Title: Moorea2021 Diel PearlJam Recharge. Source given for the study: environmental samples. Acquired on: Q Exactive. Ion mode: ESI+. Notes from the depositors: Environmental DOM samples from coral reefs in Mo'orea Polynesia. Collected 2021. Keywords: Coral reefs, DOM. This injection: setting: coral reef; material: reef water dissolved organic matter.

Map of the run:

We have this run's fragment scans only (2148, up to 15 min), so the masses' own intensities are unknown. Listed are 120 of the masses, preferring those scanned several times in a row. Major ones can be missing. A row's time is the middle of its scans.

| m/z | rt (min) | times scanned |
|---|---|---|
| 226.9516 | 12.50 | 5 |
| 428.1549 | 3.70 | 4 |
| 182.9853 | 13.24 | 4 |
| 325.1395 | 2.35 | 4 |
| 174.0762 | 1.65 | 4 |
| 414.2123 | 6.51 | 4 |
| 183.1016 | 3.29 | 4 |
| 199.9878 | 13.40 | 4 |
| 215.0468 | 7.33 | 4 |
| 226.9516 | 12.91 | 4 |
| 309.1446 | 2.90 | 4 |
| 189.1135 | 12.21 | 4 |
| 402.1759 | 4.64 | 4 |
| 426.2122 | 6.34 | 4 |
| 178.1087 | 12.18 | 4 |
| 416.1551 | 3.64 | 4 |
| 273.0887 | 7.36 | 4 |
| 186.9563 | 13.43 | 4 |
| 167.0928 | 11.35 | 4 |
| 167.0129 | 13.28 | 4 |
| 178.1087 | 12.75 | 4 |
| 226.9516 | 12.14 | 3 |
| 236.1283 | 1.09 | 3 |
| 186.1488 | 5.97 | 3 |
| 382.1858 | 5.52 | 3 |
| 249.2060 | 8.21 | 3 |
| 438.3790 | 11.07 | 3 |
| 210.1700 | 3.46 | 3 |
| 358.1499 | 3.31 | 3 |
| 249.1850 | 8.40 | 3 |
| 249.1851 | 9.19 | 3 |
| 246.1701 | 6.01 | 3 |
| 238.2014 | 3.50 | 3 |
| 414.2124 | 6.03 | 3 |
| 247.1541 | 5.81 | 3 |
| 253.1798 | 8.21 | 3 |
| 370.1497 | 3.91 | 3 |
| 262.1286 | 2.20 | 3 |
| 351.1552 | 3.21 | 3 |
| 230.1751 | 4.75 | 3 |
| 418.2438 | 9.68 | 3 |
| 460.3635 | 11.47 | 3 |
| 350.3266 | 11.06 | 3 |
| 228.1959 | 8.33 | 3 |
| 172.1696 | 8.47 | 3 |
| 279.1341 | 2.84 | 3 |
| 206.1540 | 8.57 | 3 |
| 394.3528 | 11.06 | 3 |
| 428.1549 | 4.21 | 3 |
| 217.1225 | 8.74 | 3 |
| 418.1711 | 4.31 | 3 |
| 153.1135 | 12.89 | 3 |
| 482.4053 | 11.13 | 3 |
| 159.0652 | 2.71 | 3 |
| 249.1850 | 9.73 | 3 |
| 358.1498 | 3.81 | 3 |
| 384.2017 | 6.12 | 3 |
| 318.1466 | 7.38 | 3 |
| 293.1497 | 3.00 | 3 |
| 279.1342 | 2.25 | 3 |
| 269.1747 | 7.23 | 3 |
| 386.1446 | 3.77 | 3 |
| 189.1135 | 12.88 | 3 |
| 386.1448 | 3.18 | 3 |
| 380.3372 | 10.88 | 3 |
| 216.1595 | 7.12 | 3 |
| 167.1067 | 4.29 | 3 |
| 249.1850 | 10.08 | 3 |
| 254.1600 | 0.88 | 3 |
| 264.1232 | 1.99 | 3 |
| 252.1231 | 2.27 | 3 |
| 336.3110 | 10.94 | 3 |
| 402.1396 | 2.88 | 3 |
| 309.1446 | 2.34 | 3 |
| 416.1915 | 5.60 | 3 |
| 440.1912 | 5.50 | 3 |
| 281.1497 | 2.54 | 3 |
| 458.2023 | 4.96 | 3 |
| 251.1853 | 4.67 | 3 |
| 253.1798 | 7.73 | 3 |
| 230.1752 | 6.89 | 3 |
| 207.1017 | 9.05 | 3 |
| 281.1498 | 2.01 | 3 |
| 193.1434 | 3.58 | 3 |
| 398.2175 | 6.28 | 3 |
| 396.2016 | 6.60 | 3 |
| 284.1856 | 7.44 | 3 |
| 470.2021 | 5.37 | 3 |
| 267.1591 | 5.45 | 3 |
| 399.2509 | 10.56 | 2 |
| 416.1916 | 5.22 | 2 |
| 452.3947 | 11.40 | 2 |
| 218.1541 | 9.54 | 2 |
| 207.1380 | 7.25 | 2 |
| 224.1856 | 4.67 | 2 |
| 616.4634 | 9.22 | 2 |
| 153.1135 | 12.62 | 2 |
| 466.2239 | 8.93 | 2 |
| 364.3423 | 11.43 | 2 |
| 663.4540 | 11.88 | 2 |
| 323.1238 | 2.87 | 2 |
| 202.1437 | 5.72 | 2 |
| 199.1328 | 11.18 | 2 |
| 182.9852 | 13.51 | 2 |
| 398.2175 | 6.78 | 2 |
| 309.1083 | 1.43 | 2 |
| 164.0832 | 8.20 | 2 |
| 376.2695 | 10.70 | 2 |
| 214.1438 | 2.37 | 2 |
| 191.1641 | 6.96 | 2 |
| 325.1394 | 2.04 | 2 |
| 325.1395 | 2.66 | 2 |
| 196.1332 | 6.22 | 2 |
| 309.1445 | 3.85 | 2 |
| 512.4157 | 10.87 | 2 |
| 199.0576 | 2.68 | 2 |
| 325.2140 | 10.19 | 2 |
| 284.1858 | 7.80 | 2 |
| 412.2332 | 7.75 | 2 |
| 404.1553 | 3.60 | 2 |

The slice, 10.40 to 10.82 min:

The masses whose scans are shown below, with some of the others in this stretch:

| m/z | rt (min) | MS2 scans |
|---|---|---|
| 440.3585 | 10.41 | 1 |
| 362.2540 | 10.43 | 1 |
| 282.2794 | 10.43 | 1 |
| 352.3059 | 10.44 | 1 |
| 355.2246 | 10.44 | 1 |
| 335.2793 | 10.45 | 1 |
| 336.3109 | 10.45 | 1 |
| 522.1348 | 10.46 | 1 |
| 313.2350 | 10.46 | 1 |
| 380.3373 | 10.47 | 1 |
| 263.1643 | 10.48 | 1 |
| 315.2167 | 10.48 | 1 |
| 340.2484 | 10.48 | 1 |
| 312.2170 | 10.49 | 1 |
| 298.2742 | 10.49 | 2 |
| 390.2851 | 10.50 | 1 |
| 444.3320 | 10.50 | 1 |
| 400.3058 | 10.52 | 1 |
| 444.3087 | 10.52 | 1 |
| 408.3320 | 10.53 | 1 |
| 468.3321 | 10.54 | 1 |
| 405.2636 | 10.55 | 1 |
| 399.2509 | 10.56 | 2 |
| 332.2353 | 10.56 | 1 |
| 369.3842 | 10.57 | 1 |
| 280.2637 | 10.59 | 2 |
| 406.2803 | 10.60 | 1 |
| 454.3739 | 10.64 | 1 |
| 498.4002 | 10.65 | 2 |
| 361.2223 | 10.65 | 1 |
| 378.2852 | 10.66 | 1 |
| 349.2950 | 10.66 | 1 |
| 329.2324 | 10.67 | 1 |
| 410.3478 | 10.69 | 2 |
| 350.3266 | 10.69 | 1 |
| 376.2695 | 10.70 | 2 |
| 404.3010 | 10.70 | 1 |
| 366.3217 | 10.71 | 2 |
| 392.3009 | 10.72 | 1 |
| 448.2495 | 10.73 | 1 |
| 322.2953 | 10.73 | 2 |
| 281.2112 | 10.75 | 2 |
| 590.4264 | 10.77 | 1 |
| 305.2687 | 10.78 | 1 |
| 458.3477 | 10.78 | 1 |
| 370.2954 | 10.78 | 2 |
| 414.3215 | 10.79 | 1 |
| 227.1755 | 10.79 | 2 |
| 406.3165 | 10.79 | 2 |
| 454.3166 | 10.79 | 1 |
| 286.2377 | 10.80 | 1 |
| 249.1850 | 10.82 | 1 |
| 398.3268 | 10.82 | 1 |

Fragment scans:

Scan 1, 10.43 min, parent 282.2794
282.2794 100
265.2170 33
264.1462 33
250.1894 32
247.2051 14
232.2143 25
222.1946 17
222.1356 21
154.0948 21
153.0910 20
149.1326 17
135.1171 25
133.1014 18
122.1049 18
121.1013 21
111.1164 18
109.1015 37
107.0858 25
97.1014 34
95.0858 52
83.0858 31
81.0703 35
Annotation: Tentative composition C18H36NO+.

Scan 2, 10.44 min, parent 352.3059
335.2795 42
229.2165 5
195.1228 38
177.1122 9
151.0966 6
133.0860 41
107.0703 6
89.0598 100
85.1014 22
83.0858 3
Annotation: Likely formula C18H38O5 ([M+NH4]+, ion C18H42NO5+). (p = 0.99).
Structure candidates for C18H38O5 [M+NH4]+, most likely first: 0.37 2-[2-[2-(2-decoxyethoxy)ethoxy]ethoxy]ethanol, CCCCCCCCCCOCCOCCOCCOCCO; 0.05 2-[2-[2-[2-(8-methylnonoxy)ethoxy]ethoxy]ethoxy]ethanol, CC(C)CCCCCCCOCCOCCOCCOCCO; 0.58 other
Annotated peaks: m/z 85.1014 C6H13+; m/z 107.0703 C4H11O3+; m/z 151.0966 C6H15O4+; m/z 195.1228 C8H19O5+; m/z 335.2795 C18H39O5+ (NH3 lost)

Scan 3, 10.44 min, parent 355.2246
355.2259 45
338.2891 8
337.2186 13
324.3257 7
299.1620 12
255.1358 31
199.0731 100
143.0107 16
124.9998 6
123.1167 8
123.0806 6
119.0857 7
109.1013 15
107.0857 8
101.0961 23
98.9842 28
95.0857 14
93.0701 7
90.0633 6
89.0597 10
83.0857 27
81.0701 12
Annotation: Likely formula C16H35O6P ([M+H]+, ion C16H36O6P+). (p = 0.95). Class: Organic phosphoric acids and derivatives.
Structure candidates for C16H35O6P [M+H]+, most likely first: 0.22 CCCCOCCOP(=O)(OCCCC)OCCOCCCC (in silico); 0.78 other
Annotated peaks: m/z 81.0701 C6H9+; m/z 83.0857 C6H11+; m/z 89.0597 C4H9O2+; m/z 93.0701 C7H9+; m/z 95.0857 C7H11+; m/z 98.9842 H4O4P+; m/z 101.0961 C6H13O+; m/z 107.0857 C8H11+; m/z 109.1013 C8H13+; m/z 119.0857 C9H11+; m/z 123.0806 C8H11O+; m/z 123.1167 C9H15+; m/z 124.9998 C2H6O4P+; m/z 143.0107 C2H8O5P+; m/z 199.0731 C6H16O5P+; m/z 255.1358 C10H24O5P+; m/z 299.1620 C12H28O6P+ (C4H8 lost); m/z 355.2259 C16H36O6P+ (precursor)

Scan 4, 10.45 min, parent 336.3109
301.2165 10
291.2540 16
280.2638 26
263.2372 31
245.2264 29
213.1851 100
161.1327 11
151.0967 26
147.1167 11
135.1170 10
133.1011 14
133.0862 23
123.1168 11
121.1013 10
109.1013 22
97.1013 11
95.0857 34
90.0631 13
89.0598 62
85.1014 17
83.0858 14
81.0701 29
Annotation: Likely formula C18H38O4 ([M+NH4]+, ion C18H42NO4+). (p = 0.76).
Annotated peaks: m/z 81.0701 C6H9+; m/z 83.0858 C6H11+; m/z 85.1014 C6H13+; m/z 95.0857 C7H11+; m/z 97.1013 C7H13+; m/z 109.1013 C8H13+; m/z 121.1013 C9H13+; m/z 123.1168 C9H15+; m/z 133.1011 C10H13+; m/z 135.1170 C10H15+; m/z 147.1167 C11H15+; m/z 151.0967 C6H15O4+; m/z 161.1327 C12H17+; m/z 291.2540 C16H35O4+ (C2H7N lost)

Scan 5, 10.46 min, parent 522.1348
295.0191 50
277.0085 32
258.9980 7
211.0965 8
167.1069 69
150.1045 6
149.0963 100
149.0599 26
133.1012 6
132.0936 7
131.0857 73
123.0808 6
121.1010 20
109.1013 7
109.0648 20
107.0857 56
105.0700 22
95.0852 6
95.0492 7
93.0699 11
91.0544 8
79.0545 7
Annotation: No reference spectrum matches. Ranked ion formulas (unconfirmed): C18H30NNaO13P+ 0.23. Fragments with one fitting formula: 167.1069 C10H15O2+, 149.0963 C10H13O+, 133.1012 C10H13+, 131.0857 C10H11+, 123.0808 C8H11O+, 121.1010 C9H13+, 109.1013 C8H13+, 109.0648 C7H9O+, 107.0857 C8H11+, 105.0700 C8H9+, 95.0852 C7H11+, 95.0492 C6H7O+, 93.0699 C7H9+, 91.0544 C7H7+, 79.0545 C6H7+.

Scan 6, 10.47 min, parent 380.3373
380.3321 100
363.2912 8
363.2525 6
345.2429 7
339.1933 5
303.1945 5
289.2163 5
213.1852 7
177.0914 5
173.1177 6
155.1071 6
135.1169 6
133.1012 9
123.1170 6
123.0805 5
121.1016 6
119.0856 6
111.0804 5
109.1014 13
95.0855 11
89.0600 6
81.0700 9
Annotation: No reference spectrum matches. Formula: undetermined. Fragments with one fitting formula: 173.1177 C9H17O3+, 155.1071 C9H15O2+, 135.1169 C10H15+, 133.1012 C10H13+, 123.1170 C9H15+, 123.0805 C8H11O+, 121.1016 C9H13+, 119.0856 C9H11+, 111.0804 C7H11O+, 109.1014 C8H13+, 95.0855 C7H11+, 89.0600 C4H9O2+, 81.0700 C6H9+. Possible markers: 89.0600 (polyethylene glycol unit).

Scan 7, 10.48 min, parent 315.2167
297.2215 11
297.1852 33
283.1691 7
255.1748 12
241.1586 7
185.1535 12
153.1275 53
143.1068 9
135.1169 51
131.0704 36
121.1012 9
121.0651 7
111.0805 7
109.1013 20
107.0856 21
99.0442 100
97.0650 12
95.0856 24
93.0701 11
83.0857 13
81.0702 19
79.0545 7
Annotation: Tentative composition C17H31O5+. (p = 0.77).
Annotated peaks: m/z 79.0545 C6H7+; m/z 81.0702 C6H9+; m/z 83.0857 C6H11+; m/z 93.0701 C7H9+; m/z 95.0856 C7H11+; m/z 97.0650 C6H9O+; m/z 99.0442 C5H7O2+; m/z 107.0856 C8H11+; m/z 109.1013 C8H13+; m/z 111.0805 C7H11O+; m/z 121.0651 C8H9O+; m/z 121.1012 C9H13+; m/z 131.0704 C6H11O3+; m/z 135.1169 C10H15+; m/z 143.1068 C8H15O2+; m/z 153.1275 C10H17O+; m/z 185.1535 C11H21O2+

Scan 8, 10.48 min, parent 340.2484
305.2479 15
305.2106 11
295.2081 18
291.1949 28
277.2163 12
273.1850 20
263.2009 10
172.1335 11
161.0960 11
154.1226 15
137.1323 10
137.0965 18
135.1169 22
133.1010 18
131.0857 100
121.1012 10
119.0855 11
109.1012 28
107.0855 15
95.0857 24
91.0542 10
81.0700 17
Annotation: Tentative composition C19H34NO4+. (p = 0.81).
Annotated peaks: m/z 81.0700 C6H9+; m/z 91.0542 C7H7+; m/z 95.0857 C7H11+; m/z 107.0855 C8H11+; m/z 109.1012 C8H13+; m/z 119.0855 C9H11+; m/z 121.1012 C9H13+; m/z 131.0857 C10H11+; m/z 133.1010 C10H13+; m/z 135.1169 C10H15+; m/z 137.0965 C9H13O+; m/z 137.1323 C10H17+; m/z 154.1226 C9H16NO+; m/z 161.0960 C11H13O+; m/z 172.1335 C9H18NO2+; m/z 263.2009 C17H27O2+ (C2H7NO2 lost); m/z 273.1850 C18H25O2+; m/z 277.2163 C18H29O2+ (CH5NO2 lost); m/z 291.1949 C18H27O3+; m/z 305.2106 C19H29O3+ (H2O + NH3 lost)

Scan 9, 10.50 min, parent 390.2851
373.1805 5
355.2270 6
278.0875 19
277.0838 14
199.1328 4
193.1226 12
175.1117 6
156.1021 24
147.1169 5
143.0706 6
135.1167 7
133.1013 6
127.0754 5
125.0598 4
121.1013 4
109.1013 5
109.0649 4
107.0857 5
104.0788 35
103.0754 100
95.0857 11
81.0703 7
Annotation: Tentative composition C20H40NO6+. (p = 0.52).
Annotated peaks: m/z 81.0703 C6H9+; m/z 95.0857 C7H11+; m/z 103.0754 C5H11O2+; m/z 107.0857 C8H11+; m/z 109.0649 C7H9O+; m/z 109.1013 C8H13+; m/z 127.0754 C7H11O2+; m/z 133.1013 C10H13+; m/z 135.1167 C10H15+; m/z 143.0706 C7H11O3+; m/z 147.1169 C11H15+; m/z 156.1021 C8H14NO2+; m/z 175.1117 C12H15O+; m/z 193.1226 C12H17O2+; m/z 199.1328 C11H19O3+

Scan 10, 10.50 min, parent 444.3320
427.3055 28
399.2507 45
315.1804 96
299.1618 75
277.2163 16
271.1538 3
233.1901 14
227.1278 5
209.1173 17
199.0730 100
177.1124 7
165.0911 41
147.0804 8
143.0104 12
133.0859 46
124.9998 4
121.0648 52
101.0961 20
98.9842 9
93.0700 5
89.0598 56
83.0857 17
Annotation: The ion is C24H46NO6+. (p = 1.00).
Annotated peaks: m/z 83.0857 C6H11+; m/z 93.0700 C7H9+; m/z 101.0961 C6H13O+; m/z 121.0648 C8H9O+; m/z 147.0804 C10H11O+; m/z 165.0911 C10H13O2+; m/z 209.1173 C12H17O3+; m/z 227.1278 C12H19O4+; m/z 233.1901 C16H25O+; m/z 315.1804 C16H27O6+; m/z 427.3055 C24H43O6+ (NH3 lost)

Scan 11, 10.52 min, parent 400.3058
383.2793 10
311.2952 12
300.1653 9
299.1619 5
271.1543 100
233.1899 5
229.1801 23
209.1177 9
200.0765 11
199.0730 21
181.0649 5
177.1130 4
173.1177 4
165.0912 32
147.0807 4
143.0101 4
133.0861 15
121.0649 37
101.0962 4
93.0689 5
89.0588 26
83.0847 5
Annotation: Tentatively Triton X-45(n=4), CC(C)(C)CC(C)(C)c1ccc(OCCOCCOCCOCCO)cc1 or a related isomer (C22H38O5, [M+NH4]+). (p = 0.51).
Structure candidates for C22H38O5 [M+NH4]+, most likely first: 0.35 Triton X-45(n=4), CC(C)(C)CC(C)(C)c1ccc(OCCOCCOCCOCCO)cc1; 0.65 other
Annotated peaks: m/z 83.0847 C6H11+; m/z 121.0649 C8H9O+; m/z 147.0807 C10H11O+; m/z 165.0912 C10H13O2+; m/z 209.1177 C12H17O3+; m/z 229.1801 C13H25O3+; m/z 271.1543 C14H23O5+; m/z 311.2952 C20H39O2+ (C2H3NO3 lost); m/z 383.2793 C22H39O5+ (NH3 lost)

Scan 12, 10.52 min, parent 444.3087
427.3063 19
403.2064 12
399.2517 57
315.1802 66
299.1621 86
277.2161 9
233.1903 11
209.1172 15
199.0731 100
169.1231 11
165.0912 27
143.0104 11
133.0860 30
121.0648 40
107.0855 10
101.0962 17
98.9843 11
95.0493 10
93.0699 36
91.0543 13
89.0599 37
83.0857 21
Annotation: Tentative composition C20H47NO7P+. This scan alone may not settle the call. (p = 0.83).
Annotated peaks: m/z 83.0857 C6H11+; m/z 89.0599 C4H9O2+; m/z 91.0543 C7H7+; m/z 93.0699 C7H9+; m/z 95.0493 C6H7O+; m/z 98.9843 H4O4P+; m/z 101.0962 C6H13O+; m/z 107.0855 C8H11+; m/z 121.0648 C8H9O+; m/z 133.0860 C6H13O3+; m/z 143.0104 C2H8O5P+; m/z 165.0912 C10H13O2+; m/z 169.1231 C10H17O2+; m/z 199.0731 C6H16O5P+; m/z 209.1172 C12H17O3+; m/z 233.1903 C16H25O+; m/z 277.2161 C18H29O2+; m/z 299.1621 C12H28O6P+; m/z 399.2517 C18H40O7P+ (C2H7N lost)

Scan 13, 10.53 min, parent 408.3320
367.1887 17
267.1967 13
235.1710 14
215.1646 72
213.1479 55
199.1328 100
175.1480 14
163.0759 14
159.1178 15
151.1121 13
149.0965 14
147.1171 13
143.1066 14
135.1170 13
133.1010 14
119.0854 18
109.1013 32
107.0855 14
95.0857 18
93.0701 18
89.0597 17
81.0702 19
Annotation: Tentative composition C21H46NO6+. This spectrum alone may not be enough to confirm it. (p = 0.69).
Structure candidates for C21H42O6 [M+NH4]+, most likely first: 0.22 methyl 2-[2-[2-(2-dodecoxyethoxy)ethoxy]ethoxy]acetate, CCCCCCCCCCCCOCCOCCOCCOCC(=O)OC; 0.78 other
Annotated peaks: m/z 81.0702 C6H9+; m/z 93.0701 C7H9+; m/z 95.0857 C7H11+; m/z 107.0855 C8H11+; m/z 109.1013 C8H13+; m/z 119.0854 C9H11+; m/z 133.1010 C10H13+; m/z 135.1170 C10H15+; m/z 143.1066 C8H15O2+; m/z 147.1171 C11H15+; m/z 149.0965 C10H13O+; m/z 151.1121 C10H15O+; m/z 159.1178 C12H15+; m/z 163.0759 C10H11O2+; m/z 175.1480 C13H19+; m/z 199.1328 C11H19O3+; m/z 213.1479 C12H21O3+; m/z 215.1646 C12H23O3+

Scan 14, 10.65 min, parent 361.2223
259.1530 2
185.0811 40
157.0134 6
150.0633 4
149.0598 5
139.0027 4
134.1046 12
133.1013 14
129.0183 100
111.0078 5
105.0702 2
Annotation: Likely Tributyl citrate, CCCCOC(=O)CC(O)(CC(=O)OCCCC)C(=O)OCCCC (C18H32O7, [M+H]+). (p = 0.79). Class: Carboxylic acids and derivatives.
Structure candidates for C18H32O7 [M+H]+, most likely first: 0.79 Tributyl citrate, CCCCOC(=O)CC(O)(CC(=O)OCCCC)C(=O)OCCCC; 0.05 tris(2-methylpropyl) 2-hydroxypropane-1,2,3-tricarboxylate, CC(C)COC(=O)CC(O)(CC(=O)OCC(C)C)C(=O)OCC(C)C; 0.16 other
Annotated peaks: m/z 111.0078 C5H3O3+; m/z 129.0183 C5H5O4+; m/z 133.1013 C10H13+; m/z 149.0598 C9H9O2+; m/z 157.0134 C6H5O5+; m/z 185.0811 C9H13O4+

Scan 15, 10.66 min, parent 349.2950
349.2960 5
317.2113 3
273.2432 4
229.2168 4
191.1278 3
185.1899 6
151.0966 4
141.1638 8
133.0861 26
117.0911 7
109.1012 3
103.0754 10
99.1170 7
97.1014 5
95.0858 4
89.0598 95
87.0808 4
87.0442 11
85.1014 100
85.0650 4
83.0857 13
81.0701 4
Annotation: Likely formula C19H40O5 ([M+H]+, ion C19H41O5+). (p = 0.99). Class: Organooxygen compounds.
Structure candidates for C19H40O5 [M+H]+, most likely first: 0.08 CCCCCCCCCCOCCOCCOCCOCC(C)O (in silico); 0.03 CCCCCCCCCCOCC(C)OCCOCCOCCO (in silico); 0.03 CCCCCCCCCCOCCOCCOCCOCCCO (in silico); 0.86 other
Annotated peaks: m/z 81.0701 C6H9+; m/z 83.0857 C6H11+; m/z 85.0650 C5H9O+; m/z 85.1014 C6H13+; m/z 87.0442 C4H7O2+; m/z 97.1014 C7H13+; m/z 99.1170 C7H15+; m/z 103.0754 C5H11O2+; m/z 117.0911 C6H13O2+; m/z 141.1638 C10H21+; m/z 185.1899 C12H25O+; m/z 229.2168 C14H29O2+; m/z 273.2432 C16H33O3+ (C3H8O2 lost); m/z 349.2960 C19H41O5+ (precursor)

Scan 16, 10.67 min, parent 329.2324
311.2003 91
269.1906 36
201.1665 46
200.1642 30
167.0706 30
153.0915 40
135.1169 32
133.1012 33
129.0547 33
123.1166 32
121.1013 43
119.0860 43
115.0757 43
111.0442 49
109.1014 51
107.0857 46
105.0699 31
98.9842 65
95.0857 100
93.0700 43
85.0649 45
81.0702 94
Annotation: Tentative composition C18H33O5+. (p = 0.82).
Annotated peaks: m/z 81.0702 C6H9+; m/z 85.0649 C5H9O+; m/z 93.0700 C7H9+; m/z 95.0857 C7H11+; m/z 105.0699 C8H9+; m/z 107.0857 C8H11+; m/z 109.1014 C8H13+; m/z 111.0442 C6H7O2+; m/z 115.0757 C6H11O2+; m/z 119.0860 C9H11+; m/z 121.1013 C9H13+; m/z 123.1166 C9H15+; m/z 129.0547 C6H9O3+; m/z 133.1012 C10H13+; m/z 135.1169 C10H15+; m/z 153.0915 C9H13O2+; m/z 167.0706 C9H11O3+

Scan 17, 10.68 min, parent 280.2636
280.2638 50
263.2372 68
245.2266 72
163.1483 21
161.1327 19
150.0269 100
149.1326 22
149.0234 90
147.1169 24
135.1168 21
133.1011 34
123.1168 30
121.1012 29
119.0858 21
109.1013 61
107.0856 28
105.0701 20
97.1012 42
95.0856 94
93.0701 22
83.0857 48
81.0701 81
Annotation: The ion is C18H34NO+. (p = 0.97). Class: Fatty Acyls.
Annotated peaks: m/z 81.0701 C6H9+; m/z 83.0857 C6H11+; m/z 93.0701 C7H9+; m/z 95.0856 C7H11+; m/z 97.1012 C7H13+; m/z 105.0701 C8H9+; m/z 107.0856 C8H11+; m/z 109.1013 C8H13+; m/z 119.0858 C9H11+; m/z 121.1012 C9H13+; m/z 123.1168 C9H15+; m/z 133.1011 C10H13+; m/z 135.1168 C10H15+; m/z 147.1169 C11H15+; m/z 149.1326 C11H17+; m/z 163.1483 C12H19+; m/z 245.2266 C18H29+ (H2O + NH3 lost); m/z 263.2372 C18H31O+ (NH3 lost); m/z 280.2638 C18H34NO+ (precursor)

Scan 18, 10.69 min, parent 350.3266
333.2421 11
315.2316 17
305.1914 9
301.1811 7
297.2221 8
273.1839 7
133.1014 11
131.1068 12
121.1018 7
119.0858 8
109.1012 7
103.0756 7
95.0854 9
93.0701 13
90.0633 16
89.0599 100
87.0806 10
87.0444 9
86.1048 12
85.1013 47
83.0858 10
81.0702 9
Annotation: Likely formula C19H40O4 ([M+NH4]+, ion C19H44NO4+). (p = 0.86).
Annotated peaks: m/z 81.0702 C6H9+; m/z 83.0858 C6H11+; m/z 85.1013 C6H13+; m/z 87.0444 C4H7O2+; m/z 87.0806 C5H11O+; m/z 93.0701 C7H9+; m/z 95.0854 C7H11+; m/z 103.0756 C5H11O2+; m/z 109.1012 C8H13+; m/z 119.0858 C9H11+; m/z 121.1018 C9H13+; m/z 131.1068 C7H15O2+; m/z 133.1014 C10H13+

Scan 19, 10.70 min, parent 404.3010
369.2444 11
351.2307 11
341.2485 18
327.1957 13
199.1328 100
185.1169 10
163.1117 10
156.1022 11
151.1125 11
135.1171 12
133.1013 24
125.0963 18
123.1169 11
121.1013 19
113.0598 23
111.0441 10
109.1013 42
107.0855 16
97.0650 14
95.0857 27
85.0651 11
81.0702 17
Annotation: Likely formula C21H38O6 ([M+NH4]+, ion C21H42NO6+). This scan alone may not settle the call. (p = 0.84).
Annotated peaks: m/z 81.0702 C6H9+; m/z 85.0651 C5H9O+; m/z 95.0857 C7H11+; m/z 97.0650 C6H9O+; m/z 107.0855 C8H11+; m/z 109.1013 C8H13+; m/z 111.0441 C6H7O2+; m/z 113.0598 C6H9O2+; m/z 121.1013 C9H13+; m/z 123.1169 C9H15+; m/z 125.0963 C8H13O+; m/z 133.1013 C10H13+; m/z 135.1171 C10H15+; m/z 151.1125 C10H15O+; m/z 156.1022 C8H14NO2+; m/z 163.1117 C11H15O+; m/z 185.1169 C10H17O3+; m/z 199.1328 C11H19O3+

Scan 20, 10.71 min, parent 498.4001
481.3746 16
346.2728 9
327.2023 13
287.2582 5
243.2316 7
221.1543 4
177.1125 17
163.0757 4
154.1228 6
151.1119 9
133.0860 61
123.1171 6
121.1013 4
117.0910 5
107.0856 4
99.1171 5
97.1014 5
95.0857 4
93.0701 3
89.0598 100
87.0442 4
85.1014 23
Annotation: Tentatively CCCCCCCCCCCOCCOCCOCCOCCOCCOCCOCCO or a related isomer (C25H52O8, [M+NH4]+). (p = 0.53). Class: Organooxygen compounds.
Annotated peaks: m/z 85.1014 C6H13+; m/z 87.0442 C4H7O2+; m/z 89.0598 C4H9O2+; m/z 97.1014 C7H13+; m/z 99.1171 C7H15+; m/z 117.0910 C6H13O2+; m/z 123.1171 C9H15+; m/z 133.0860 C6H13O3+; m/z 151.1119 C10H15O+; m/z 154.1228 C9H16NO+; m/z 177.1125 C8H17O4+; m/z 243.2316 C15H31O2+; m/z 327.2023 C14H31O8+; m/z 481.3746 C25H53O8+ (NH3 lost)

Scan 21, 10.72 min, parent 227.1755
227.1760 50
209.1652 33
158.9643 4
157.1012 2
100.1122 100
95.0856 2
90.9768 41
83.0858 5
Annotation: Tentatively 1,8-diazacyclotetradecane-2,7-dione, O=C1CCCCC(=O)NCCCCCCN1 (C12H22N2O2, [M+H]+). (p = 0.65).
Structure candidates for C12H22N2O2 [M+H]+, most likely first: 0.65 1,8-diazacyclotetradecane-2,7-dione, O=C1CCCCC(=O)NCCCCCCN1; 0.35 other
Annotated peaks: m/z 83.0858 C6H11+; m/z 100.1122 C6H14N+; m/z 209.1652 C12H21N2O+ (H2O lost); m/z 227.1760 C12H23N2O2+ (precursor)

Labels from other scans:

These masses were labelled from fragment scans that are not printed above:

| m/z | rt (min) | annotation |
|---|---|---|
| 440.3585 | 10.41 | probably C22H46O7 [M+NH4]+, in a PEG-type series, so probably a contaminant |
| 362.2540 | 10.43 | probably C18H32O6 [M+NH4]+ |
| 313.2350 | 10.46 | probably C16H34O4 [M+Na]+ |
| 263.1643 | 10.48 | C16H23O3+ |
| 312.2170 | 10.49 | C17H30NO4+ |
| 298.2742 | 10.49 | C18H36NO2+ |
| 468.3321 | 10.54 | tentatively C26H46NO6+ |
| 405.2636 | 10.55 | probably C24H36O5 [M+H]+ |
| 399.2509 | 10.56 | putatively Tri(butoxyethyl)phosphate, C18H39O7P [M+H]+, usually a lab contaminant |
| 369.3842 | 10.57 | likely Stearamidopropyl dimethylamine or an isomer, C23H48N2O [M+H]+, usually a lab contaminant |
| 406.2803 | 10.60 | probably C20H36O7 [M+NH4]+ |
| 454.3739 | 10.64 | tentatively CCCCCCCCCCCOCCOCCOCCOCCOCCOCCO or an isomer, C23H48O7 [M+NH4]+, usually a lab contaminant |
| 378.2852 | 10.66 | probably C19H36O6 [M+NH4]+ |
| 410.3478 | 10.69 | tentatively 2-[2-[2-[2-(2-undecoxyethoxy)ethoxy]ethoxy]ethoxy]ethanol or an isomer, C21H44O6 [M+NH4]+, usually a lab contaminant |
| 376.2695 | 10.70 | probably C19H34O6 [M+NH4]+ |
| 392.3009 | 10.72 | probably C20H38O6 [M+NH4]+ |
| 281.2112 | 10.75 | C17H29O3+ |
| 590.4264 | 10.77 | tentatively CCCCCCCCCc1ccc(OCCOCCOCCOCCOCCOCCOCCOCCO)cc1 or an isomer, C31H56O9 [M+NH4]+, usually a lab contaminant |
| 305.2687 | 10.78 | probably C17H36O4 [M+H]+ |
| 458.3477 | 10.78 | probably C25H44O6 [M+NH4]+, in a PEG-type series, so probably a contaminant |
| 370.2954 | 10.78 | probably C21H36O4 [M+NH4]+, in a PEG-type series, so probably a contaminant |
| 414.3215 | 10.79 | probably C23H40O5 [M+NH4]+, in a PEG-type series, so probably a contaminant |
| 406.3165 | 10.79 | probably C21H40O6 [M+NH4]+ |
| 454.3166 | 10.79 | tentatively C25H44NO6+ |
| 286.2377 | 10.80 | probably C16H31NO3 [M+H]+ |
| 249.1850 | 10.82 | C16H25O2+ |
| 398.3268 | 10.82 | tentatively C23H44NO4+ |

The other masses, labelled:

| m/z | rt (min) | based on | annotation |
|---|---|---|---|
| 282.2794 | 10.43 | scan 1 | tentatively C18H36NO+ |
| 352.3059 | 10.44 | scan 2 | probably C18H38O5 [M+NH4]+, in a PEG-type series, so probably a contaminant |
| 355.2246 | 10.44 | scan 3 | probably C16H35O6P [M+H]+ |
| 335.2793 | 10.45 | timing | probably [M+H]+ of the molecule that gives 352.3059 (C18H38O5), in a PEG-type series, so probably a contaminant |
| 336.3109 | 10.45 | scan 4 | probably C18H38O4 [M+NH4]+, in a PEG-type series, so probably a contaminant |
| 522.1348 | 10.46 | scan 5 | not assigned |
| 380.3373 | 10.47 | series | probably a PEG-type polymer or detergent, in a series 44.026 Da apart in neutral mass |
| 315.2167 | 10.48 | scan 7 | tentatively C17H31O5+ |
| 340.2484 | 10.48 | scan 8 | tentatively C19H34NO4+ |
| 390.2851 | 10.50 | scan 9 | tentatively C20H40NO6+ |
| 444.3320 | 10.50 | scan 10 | C24H46NO6+ |
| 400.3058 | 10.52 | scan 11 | tentatively Triton X-45(n=4) or an isomer, C22H38O5 [M+NH4]+, usually a lab contaminant |
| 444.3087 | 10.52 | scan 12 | tentatively C20H47NO7P+ |
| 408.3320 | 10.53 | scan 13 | tentatively C21H46NO6+ |
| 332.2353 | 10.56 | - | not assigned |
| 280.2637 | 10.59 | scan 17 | C18H34NO+ |
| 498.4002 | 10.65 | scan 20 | tentatively CCCCCCCCCCCOCCOCCOCCOCCOCCOCCOCCO or an isomer, C25H52O8 [M+NH4]+, usually a lab contaminant |
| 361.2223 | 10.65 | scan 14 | likely Tributyl citrate, C18H32O7 [M+H]+, usually a lab contaminant |
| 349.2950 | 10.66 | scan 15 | probably C19H40O5 [M+H]+ |
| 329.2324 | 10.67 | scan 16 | tentatively C18H33O5+ |
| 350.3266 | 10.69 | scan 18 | probably C19H40O4 [M+NH4]+, in a PEG-type series, so probably a contaminant |
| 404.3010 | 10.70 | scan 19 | probably C21H38O6 [M+NH4]+ |
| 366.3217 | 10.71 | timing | probably [M+NH4]+ of the molecule that gives 349.2950 (C19H40O5) |
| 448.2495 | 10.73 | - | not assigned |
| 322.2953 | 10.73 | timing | probably [M+NH4]+ of the molecule that gives 305.2687 (C17H36O4) |
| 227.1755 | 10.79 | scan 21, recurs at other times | tentatively 1,8-diazacyclotetradecane-2,7-dione, C12H22N2O2 [M+H]+, usually a lab contaminant (perhaps background, or a peak's tail) |

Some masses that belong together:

- At 10.44 min, 2 masses probably come from one molecule, C18H38O5, in a PEG-type series, so probably a contaminant: 352.3059 [M+NH4]+ and 335.2793 [M+H]+.
- At 10.66 min, 2 masses probably come from one molecule, C19H40O5: 349.2950 [M+H]+ and 366.3217 [M+NH4]+.
- At 10.78 min, 2 masses probably come from one molecule, C17H36O4: 305.2687 [M+H]+ and 322.2953 [M+NH4]+.